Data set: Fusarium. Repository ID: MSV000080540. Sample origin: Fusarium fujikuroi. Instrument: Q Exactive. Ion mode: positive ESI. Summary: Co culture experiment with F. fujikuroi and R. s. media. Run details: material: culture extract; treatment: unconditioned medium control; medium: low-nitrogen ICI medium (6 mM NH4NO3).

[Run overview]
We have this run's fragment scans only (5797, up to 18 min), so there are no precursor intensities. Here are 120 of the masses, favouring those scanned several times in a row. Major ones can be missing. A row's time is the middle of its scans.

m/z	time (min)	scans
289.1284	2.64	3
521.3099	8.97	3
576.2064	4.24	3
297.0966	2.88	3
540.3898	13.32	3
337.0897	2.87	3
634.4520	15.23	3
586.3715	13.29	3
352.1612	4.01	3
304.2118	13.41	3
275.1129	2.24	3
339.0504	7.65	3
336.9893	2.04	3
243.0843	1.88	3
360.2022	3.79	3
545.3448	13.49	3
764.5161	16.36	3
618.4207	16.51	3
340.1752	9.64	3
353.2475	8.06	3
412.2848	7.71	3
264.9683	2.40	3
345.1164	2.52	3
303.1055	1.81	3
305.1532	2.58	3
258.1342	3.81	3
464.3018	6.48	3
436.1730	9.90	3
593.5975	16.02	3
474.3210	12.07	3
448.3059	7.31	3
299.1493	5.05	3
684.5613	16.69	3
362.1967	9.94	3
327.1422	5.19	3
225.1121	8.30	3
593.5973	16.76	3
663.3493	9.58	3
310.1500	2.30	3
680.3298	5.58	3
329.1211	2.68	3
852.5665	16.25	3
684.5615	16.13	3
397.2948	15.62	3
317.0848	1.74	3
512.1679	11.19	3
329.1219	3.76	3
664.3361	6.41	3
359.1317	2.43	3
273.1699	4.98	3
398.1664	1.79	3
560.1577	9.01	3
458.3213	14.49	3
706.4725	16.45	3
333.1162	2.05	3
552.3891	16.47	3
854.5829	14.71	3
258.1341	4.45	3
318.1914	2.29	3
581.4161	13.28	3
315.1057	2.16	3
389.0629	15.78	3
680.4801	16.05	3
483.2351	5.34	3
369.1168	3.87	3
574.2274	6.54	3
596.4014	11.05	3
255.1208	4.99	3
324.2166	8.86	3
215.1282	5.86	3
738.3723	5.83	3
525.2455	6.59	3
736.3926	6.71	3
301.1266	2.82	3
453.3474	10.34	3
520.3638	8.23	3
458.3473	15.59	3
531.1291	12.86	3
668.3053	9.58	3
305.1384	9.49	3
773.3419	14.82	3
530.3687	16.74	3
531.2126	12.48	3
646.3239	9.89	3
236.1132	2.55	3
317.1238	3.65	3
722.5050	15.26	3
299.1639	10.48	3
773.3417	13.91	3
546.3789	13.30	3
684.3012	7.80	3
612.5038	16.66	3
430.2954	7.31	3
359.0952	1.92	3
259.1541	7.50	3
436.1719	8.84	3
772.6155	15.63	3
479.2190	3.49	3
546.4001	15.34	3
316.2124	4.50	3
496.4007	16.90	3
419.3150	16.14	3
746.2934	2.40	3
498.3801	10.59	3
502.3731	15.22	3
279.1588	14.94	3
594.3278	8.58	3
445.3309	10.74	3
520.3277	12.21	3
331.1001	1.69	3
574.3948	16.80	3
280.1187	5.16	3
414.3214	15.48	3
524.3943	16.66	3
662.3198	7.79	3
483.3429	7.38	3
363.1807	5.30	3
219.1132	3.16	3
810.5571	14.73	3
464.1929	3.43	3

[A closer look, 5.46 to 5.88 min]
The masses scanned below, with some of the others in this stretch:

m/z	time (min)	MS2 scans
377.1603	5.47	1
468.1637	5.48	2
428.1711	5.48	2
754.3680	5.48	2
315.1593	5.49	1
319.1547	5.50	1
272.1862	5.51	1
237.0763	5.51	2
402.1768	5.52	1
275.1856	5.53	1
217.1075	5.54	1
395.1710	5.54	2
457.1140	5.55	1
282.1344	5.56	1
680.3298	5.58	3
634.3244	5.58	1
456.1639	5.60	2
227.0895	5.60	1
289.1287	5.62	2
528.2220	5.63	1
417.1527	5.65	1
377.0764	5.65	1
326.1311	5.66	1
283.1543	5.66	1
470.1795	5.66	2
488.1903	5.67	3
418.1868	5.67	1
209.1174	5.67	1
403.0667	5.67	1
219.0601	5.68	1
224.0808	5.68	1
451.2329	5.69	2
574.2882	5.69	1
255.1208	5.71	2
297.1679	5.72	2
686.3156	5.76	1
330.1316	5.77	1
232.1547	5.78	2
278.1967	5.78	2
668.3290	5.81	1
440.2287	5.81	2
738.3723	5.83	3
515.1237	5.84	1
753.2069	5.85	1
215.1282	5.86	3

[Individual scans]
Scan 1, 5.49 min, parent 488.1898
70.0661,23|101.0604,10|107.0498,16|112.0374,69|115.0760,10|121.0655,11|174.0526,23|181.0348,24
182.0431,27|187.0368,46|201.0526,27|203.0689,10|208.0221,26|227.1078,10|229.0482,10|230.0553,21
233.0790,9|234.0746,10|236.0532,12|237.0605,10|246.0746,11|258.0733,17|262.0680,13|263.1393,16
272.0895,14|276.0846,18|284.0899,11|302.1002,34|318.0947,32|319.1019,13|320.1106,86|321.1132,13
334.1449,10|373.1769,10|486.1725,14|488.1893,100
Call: Ion formula probably C23H31NNaO9+.
Assigned peaks: 70.0661 = C4H8N+ | 101.0604 = C5H9O2+ | 107.0498 = C7H7O+ | 112.0374 = C3H7NNaO2+ | 115.0760 = C6H11O2+ | 121.0655 = C8H9O+ | 174.0526 = C8H9NNaO2+ | 181.0348 = C5H9O7+ | 182.0431 = C6H9NNaO4+ | 187.0368 = C9H8NaO3+ | 201.0526 = C10H10NaO3+ | 203.0689 = C10H12NaO3+ | 208.0221 = C7H7NNaO5+ | 227.1078 = C15H15O2+ | 229.0482 = C11H10NaO4+ | 230.0553 = C11H11NaO4+• | 233.0790 = C11H14NaO4+ | 234.0746 = C10H13NNaO4+ | 236.0532 = C9H11NNaO5+ | 237.0605 = C8H13O8+ | 246.0746 = C11H13NNaO4+ | 258.0733 = C12H13NNaO4+ | 262.0680 = C11H13NNaO5+ | 272.0895 = C13H15NNaO4+ | 276.0846 = C12H15NNaO5+ | 284.0899 = C14H15NNaO4+ | 302.1002 = C14H17NNaO5+ | 318.0947 = C14H17NNaO6+ | 320.1106 = C14H19NNaO6+ | 334.1449 = C21H20NO3+ | 488.1893 = C23H31NNaO9+ (precursor)

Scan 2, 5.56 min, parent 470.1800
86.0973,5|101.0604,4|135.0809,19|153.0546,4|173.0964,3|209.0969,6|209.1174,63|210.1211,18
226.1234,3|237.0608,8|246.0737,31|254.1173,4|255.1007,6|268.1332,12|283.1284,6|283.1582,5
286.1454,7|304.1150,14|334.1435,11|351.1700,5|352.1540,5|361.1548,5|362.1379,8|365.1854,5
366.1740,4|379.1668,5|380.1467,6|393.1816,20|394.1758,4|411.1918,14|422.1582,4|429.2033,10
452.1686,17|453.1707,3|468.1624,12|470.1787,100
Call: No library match. Tentative formulas, best first: C23H29NNaO8+, score 0.29; C20H33KNO9+, score 0.23. By mass alone: 101.0604 C5H9O2+, 86.0973 C5H12N+.

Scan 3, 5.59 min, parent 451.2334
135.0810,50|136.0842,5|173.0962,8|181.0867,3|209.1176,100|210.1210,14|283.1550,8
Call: Likely CC(C)(c1ccc(OCC(O)CO)cc1)c1ccc(OCC(O)COCC(O)CO)cc1 (C24H34O8, [M+H]+). Class: Benzene and substituted derivatives.
Candidates for C24H34O8 [M+H]+, with the chance of each: CC(C)(c1ccc(OCC(O)CO)cc1)c1ccc(OCC(O)COCC(O)CO)cc1 (0.78) | none of these (0.22)
Assigned peaks: 135.0810 = C9H11O+ | 173.0962 = C12H13O+ | 209.1176 = C12H17O3+ (*C(C)(C)c1ccc(OCC(O)CO)cc1) | 283.1550 = C15H23O5+ (*C(C)(C)c1ccc(OCC(O)COCC(O)CO)cc1)

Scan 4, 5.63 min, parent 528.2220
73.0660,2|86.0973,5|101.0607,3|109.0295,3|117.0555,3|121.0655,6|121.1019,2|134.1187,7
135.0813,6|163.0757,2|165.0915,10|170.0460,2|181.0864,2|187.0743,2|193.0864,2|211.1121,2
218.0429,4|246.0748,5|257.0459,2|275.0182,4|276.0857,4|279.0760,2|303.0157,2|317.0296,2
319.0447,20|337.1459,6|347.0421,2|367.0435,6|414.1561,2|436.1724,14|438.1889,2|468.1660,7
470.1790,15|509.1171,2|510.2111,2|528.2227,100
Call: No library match. Formula: undetermined. By mass alone: 135.0813 C9H11O+, 134.1187 C6H16NO2+, 121.1019 C9H13+, 121.0655 C8H9O+, 117.0555 C5H9O3+, 109.0295 C6H5O2+, 101.0607 C5H9O2+, 86.0973 C5H12N+, 73.0660 C4H9O+. Often a marker: 86.0973 (leucine or isoleucine immonium); isomers are possible.

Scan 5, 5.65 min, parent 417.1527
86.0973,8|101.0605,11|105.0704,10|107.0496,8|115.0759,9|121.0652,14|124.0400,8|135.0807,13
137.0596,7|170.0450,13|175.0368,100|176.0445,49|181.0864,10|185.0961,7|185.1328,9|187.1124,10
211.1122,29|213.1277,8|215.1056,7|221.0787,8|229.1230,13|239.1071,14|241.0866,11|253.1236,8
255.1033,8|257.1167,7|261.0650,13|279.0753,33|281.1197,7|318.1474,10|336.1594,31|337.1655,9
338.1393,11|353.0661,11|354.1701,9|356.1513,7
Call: Ion formula probably C20H26NaO8+. This scan alone may not settle the call.
Assigned peaks: 101.0605 = C5H9O2+ | 105.0704 = C8H9+ | 107.0496 = C7H7O+ | 115.0759 = C6H11O2+ | 121.0652 = C8H9O+ | 135.0807 = C9H11O+ | 137.0596 = C8H9O2+ | 175.0368 = C8H8NaO3+ | 176.0445 = C8H9NaO3+• | 181.0864 = C10H13O3+ | 185.0961 = C13H13O+ | 185.1328 = C14H17+ | 187.1124 = C13H15O+ | 211.1122 = C15H15O+ | 213.1277 = C15H17O+ | 215.1056 = C12H16NaO2+ | 221.0787 = C10H14NaO4+ | 229.1230 = C15H17O2+ | 239.1071 = C16H15O2+ | 241.0866 = C15H13O3+ | 253.1236 = C17H17O2+ | 255.1033 = C16H15O3+ | 281.1197 = C18H17O3+ | 336.1594 = C18H24O6+•

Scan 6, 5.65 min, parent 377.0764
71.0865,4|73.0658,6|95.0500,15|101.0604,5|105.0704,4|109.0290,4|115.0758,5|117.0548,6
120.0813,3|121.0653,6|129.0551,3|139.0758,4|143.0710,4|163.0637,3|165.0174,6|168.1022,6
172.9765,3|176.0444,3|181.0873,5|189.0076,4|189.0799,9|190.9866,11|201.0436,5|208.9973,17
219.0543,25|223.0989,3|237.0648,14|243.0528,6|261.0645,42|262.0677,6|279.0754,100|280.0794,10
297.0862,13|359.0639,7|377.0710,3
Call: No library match. Tentative formulas, best first: C12H17N4O8S+, score 0.56; C13H18N2O9P+, score 0.11. If right, neutral C12H16N4O8S, [M+H]+. Assuming C12H17N4O8S+: fragment formulas: 279.0754 C8H15N4O5S+, 237.0648 C6H13N4O4S+, 219.0543 C6H11N4O3S+, 189.0799 C6H13N4OS+, 181.0873 C10H13O3+, 168.1022 C9H14NO2+, 143.0710 C7H11O3+, 139.0758 C8H11O2+, 121.0653 C8H9O+, 117.0548 C5H9O3+, 115.0758 C6H11O2+, 101.0604 C5H9O2+, 95.0500 C6H7O+, 73.0658 C4H9O+, 71.0865 C5H11+.

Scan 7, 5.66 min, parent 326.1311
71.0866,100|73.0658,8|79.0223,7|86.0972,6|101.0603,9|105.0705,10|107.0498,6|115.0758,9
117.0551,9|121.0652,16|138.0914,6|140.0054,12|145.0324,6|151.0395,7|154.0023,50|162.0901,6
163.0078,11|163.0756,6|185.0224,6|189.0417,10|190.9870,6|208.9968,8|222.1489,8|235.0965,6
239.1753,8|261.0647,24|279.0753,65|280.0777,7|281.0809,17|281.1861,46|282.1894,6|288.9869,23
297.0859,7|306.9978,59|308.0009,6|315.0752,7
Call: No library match. Formula: undetermined. By mass alone: 117.0551 C5H9O3+, 107.0498 C7H7O+, 105.0705 C8H9+, 101.0603 C5H9O2+, 86.0972 C5H12N+, 73.0658 C4H9O+, 71.0866 C5H11+.

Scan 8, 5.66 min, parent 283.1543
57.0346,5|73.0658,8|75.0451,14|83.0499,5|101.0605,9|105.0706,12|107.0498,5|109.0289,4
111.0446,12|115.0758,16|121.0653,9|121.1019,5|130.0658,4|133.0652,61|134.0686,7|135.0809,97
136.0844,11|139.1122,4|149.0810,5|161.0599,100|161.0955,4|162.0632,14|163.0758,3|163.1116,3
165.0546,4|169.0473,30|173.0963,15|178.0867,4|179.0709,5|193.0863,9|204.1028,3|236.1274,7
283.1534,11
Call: Likely formula C15H22O5 ([M+H]+, ion C15H23O5+).
Assigned peaks: 57.0346 = C3H5O+ | 73.0658 = C4H9O+ | 75.0451 = C3H7O2+ | 83.0499 = C5H7O+ | 101.0605 = C5H9O2+ | 105.0706 = C8H9+ | 107.0498 = C7H7O+ | 111.0446 = C6H7O2+ | 115.0758 = C6H11O2+ | 121.0653 = C8H9O+ | 121.1019 = C9H13+ | 133.0652 = C9H9O+ | 135.0809 = C9H11O+ | 139.1122 = C9H15O+ | 149.0810 = C6H13O4+ | 165.0546 = C9H9O3+ | 173.0963 = C12H13O+ | 179.0709 = C10H11O3+ | 193.0863 = C11H13O3+ | 283.1534 = C15H23O5+ (precursor)

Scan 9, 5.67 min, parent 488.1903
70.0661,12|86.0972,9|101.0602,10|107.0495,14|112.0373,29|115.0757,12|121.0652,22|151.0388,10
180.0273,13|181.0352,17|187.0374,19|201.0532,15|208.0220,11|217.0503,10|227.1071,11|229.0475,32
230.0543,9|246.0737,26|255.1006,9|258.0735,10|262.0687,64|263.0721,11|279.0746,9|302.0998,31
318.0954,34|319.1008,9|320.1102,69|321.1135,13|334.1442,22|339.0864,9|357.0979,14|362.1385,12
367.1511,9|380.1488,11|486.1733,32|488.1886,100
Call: Ion formula probably C23H31NNaO9+.
Assigned peaks: 70.0661 = C4H8N+ | 86.0972 = C5H12N+ | 101.0602 = C5H9O2+ | 107.0495 = C7H7O+ | 112.0373 = C3H7NNaO2+ | 115.0757 = C6H11O2+ | 121.0652 = C8H9O+ | 151.0388 = C8H7O3+ | 180.0273 = C6H7NNaO4+ | 181.0352 = C5H9O7+ | 187.0374 = C9H8NaO3+ | 201.0532 = C10H10NaO3+ | 208.0220 = C7H7NNaO5+ | 217.0503 = C12H9O4+ | 227.1071 = C15H15O2+ | 229.0475 = C11H10NaO4+ | 230.0543 = C11H11NaO4+• | 246.0737 = C11H13NNaO4+ | 255.1006 = C14H16NaO3+ | 258.0735 = C12H13NNaO4+ | 262.0687 = C11H13NNaO5+ | 279.0746 = C13H13NO6+• | 302.0998 = C14H17NNaO5+ | 318.0954 = C14H17NNaO6+ | 320.1102 = C14H19NNaO6+ | 339.0864 = C17H16NaO6+ | 367.1511 = C20H24NaO5+ | 488.1886 = C23H31NNaO9+ (precursor)

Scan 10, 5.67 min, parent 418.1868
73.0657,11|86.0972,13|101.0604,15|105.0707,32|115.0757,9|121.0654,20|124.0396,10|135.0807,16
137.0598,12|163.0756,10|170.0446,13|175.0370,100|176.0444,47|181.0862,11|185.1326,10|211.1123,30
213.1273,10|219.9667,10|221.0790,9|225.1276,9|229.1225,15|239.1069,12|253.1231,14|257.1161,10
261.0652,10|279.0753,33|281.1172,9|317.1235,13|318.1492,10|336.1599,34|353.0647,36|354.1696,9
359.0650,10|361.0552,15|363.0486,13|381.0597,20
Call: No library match. Formula: undetermined. By mass alone: 121.0654 C8H9O+, 105.0707 C8H9+, 101.0604 C5H9O2+, 86.0972 C5H12N+, 73.0657 C4H9O+.

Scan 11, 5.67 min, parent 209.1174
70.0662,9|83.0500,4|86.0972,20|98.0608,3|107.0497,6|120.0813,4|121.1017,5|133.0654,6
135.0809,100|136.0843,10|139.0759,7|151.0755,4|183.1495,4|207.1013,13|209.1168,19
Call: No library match. Formula: undetermined. By mass alone: 121.1017 C9H13+, 107.0497 C7H7O+, 86.0972 C5H12N+, 70.0662 C4H8N+. Often a marker: 86.0972 (leucine or isoleucine immonium); isomers are possible.

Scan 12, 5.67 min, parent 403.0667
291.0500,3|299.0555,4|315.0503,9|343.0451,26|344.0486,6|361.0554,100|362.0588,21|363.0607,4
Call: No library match. Tentative formulas, best first: C19H15O10+, score 0.88. Assuming C19H15O10+: fragment formulas: 361.0554 C17H13O9+, 343.0451 C17H11O8+, 315.0503 C16H11O7+.

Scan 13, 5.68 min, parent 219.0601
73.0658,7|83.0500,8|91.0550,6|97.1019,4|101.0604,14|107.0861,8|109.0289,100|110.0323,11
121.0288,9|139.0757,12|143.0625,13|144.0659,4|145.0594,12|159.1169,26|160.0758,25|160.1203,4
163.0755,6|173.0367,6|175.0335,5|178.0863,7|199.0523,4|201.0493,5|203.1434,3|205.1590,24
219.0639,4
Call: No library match. Tentative formulas, best first: C7H11N2O6+, score 0.32. Precursor loses C2H2O3 to 145.0594. By mass alone: 91.0550 C7H7+.

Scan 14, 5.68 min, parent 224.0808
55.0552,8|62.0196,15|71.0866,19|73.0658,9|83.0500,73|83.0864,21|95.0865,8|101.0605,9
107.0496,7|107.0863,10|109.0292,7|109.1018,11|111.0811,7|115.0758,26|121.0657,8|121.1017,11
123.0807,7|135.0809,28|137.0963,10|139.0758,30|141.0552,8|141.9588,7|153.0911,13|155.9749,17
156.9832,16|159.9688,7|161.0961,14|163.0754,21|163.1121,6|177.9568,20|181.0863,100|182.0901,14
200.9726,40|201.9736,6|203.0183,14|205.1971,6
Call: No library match. Formula: undetermined. By mass alone: 121.0657 C8H9O+, 101.0605 C5H9O2+, 83.0500 C5H7O+, 73.0658 C4H9O+, 71.0866 C5H11+, 55.0552 C4H7+.

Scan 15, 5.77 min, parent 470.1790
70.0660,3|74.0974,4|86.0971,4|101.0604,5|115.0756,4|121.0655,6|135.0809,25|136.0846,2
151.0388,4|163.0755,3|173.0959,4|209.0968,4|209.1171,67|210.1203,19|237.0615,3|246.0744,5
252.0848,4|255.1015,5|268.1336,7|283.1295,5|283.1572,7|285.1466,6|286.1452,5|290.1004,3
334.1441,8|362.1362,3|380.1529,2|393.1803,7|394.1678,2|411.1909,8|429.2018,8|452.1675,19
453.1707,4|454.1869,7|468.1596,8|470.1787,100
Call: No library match. Formula: undetermined. By mass alone: 121.0655 C8H9O+, 101.0604 C5H9O2+, 86.0971 C5H12N+, 74.0974 C4H12N+.

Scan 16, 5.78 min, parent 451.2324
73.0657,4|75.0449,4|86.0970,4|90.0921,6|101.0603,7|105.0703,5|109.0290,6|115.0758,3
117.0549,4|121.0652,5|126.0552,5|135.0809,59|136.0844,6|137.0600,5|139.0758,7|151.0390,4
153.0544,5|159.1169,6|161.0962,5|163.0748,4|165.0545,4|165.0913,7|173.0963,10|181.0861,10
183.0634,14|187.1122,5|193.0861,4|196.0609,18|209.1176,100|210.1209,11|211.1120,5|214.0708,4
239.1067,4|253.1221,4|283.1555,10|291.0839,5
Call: Likely CC(C)(c1ccc(OCC(O)CO)cc1)c1ccc(OCC(O)COCC(O)CO)cc1 (C24H34O8, [M+H]+).
Candidates for C24H34O8 [M+H]+, with the chance of each: CC(C)(c1ccc(OCC(O)CO)cc1)c1ccc(OCC(O)COCC(O)CO)cc1 (0.74) | none of these (0.26)
Assigned peaks: 101.0603 = C5H9O2+ | 105.0703 = C8H9+ | 109.0290 = C6H5O2+ | 121.0652 = C8H9O+ | 135.0809 = C9H11O+ | 137.0600 = C8H9O2+ | 139.0758 = C8H11O2+ | 151.0390 = C8H7O3+ | 153.0544 = C8H9O3+ | 159.1169 = C12H15+ | 161.0962 = C11H13O+ | 165.0545 = C9H9O3+ | 165.0913 = C10H13O2+ | 173.0963 = C12H13O+ | 181.0861 = C10H13O3+ | 187.1122 = C13H15O+ | 193.0861 = C11H13O3+ | 209.1176 = C12H17O3+ (*C(C)(C)c1ccc(OCC(O)CO)cc1) | 211.1120 = C15H15O+ | 239.1067 = C16H15O2+ | 283.1555 = C15H23O5+ (*C(C)(C)c1ccc(OCC(O)COCC(O)CO)cc1)

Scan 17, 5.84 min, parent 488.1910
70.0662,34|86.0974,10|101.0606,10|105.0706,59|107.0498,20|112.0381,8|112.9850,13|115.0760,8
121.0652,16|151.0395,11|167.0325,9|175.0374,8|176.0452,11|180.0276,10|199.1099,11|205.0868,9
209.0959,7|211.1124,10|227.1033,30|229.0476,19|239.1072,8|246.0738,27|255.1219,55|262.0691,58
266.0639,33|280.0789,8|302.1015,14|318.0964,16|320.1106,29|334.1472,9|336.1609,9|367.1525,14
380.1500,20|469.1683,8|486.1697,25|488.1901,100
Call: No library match. Formula: undetermined. By mass alone: 115.0760 C6H11O2+, 107.0498 C7H7O+, 105.0706 C8H9+, 101.0606 C5H9O2+, 86.0974 C5H12N+, 70.0662 C4H8N+. Often a marker: 86.0974 (leucine or isoleucine immonium), 70.0662 (proline immonium); isomers are possible.

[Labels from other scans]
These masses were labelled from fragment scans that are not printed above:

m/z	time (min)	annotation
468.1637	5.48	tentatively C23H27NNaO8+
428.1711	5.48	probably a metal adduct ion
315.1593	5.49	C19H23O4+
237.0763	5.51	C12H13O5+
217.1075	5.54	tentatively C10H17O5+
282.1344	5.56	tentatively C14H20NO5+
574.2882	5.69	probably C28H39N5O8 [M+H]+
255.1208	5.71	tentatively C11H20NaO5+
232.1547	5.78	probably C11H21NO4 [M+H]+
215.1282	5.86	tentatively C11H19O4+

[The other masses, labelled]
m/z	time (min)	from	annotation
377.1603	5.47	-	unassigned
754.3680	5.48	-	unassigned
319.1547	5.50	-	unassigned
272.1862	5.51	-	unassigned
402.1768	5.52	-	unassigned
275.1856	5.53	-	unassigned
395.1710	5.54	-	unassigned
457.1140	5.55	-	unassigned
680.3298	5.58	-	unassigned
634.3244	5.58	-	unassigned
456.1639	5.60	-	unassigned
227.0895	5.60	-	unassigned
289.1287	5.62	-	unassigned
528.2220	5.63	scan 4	unassigned
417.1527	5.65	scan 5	tentatively C20H26NaO8+
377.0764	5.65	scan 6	unassigned
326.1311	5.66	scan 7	unassigned
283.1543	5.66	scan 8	probably C15H22O5 [M+H]+
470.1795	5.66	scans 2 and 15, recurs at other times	unassigned (perhaps background, or a peak's tail)
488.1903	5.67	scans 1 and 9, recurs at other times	tentatively C23H31NNaO9+ (perhaps background, or a peak's tail)
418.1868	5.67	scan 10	unassigned
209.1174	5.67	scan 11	unassigned
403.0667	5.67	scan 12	unassigned
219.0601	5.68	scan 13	unassigned
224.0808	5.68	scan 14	unassigned
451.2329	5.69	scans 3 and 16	likely CC(C)(c1ccc(OCC(O)CO)cc1)c1ccc(OCC(O)COCC(O)CO)cc1, C24H34O8 [M+H]+, usually a lab contaminant
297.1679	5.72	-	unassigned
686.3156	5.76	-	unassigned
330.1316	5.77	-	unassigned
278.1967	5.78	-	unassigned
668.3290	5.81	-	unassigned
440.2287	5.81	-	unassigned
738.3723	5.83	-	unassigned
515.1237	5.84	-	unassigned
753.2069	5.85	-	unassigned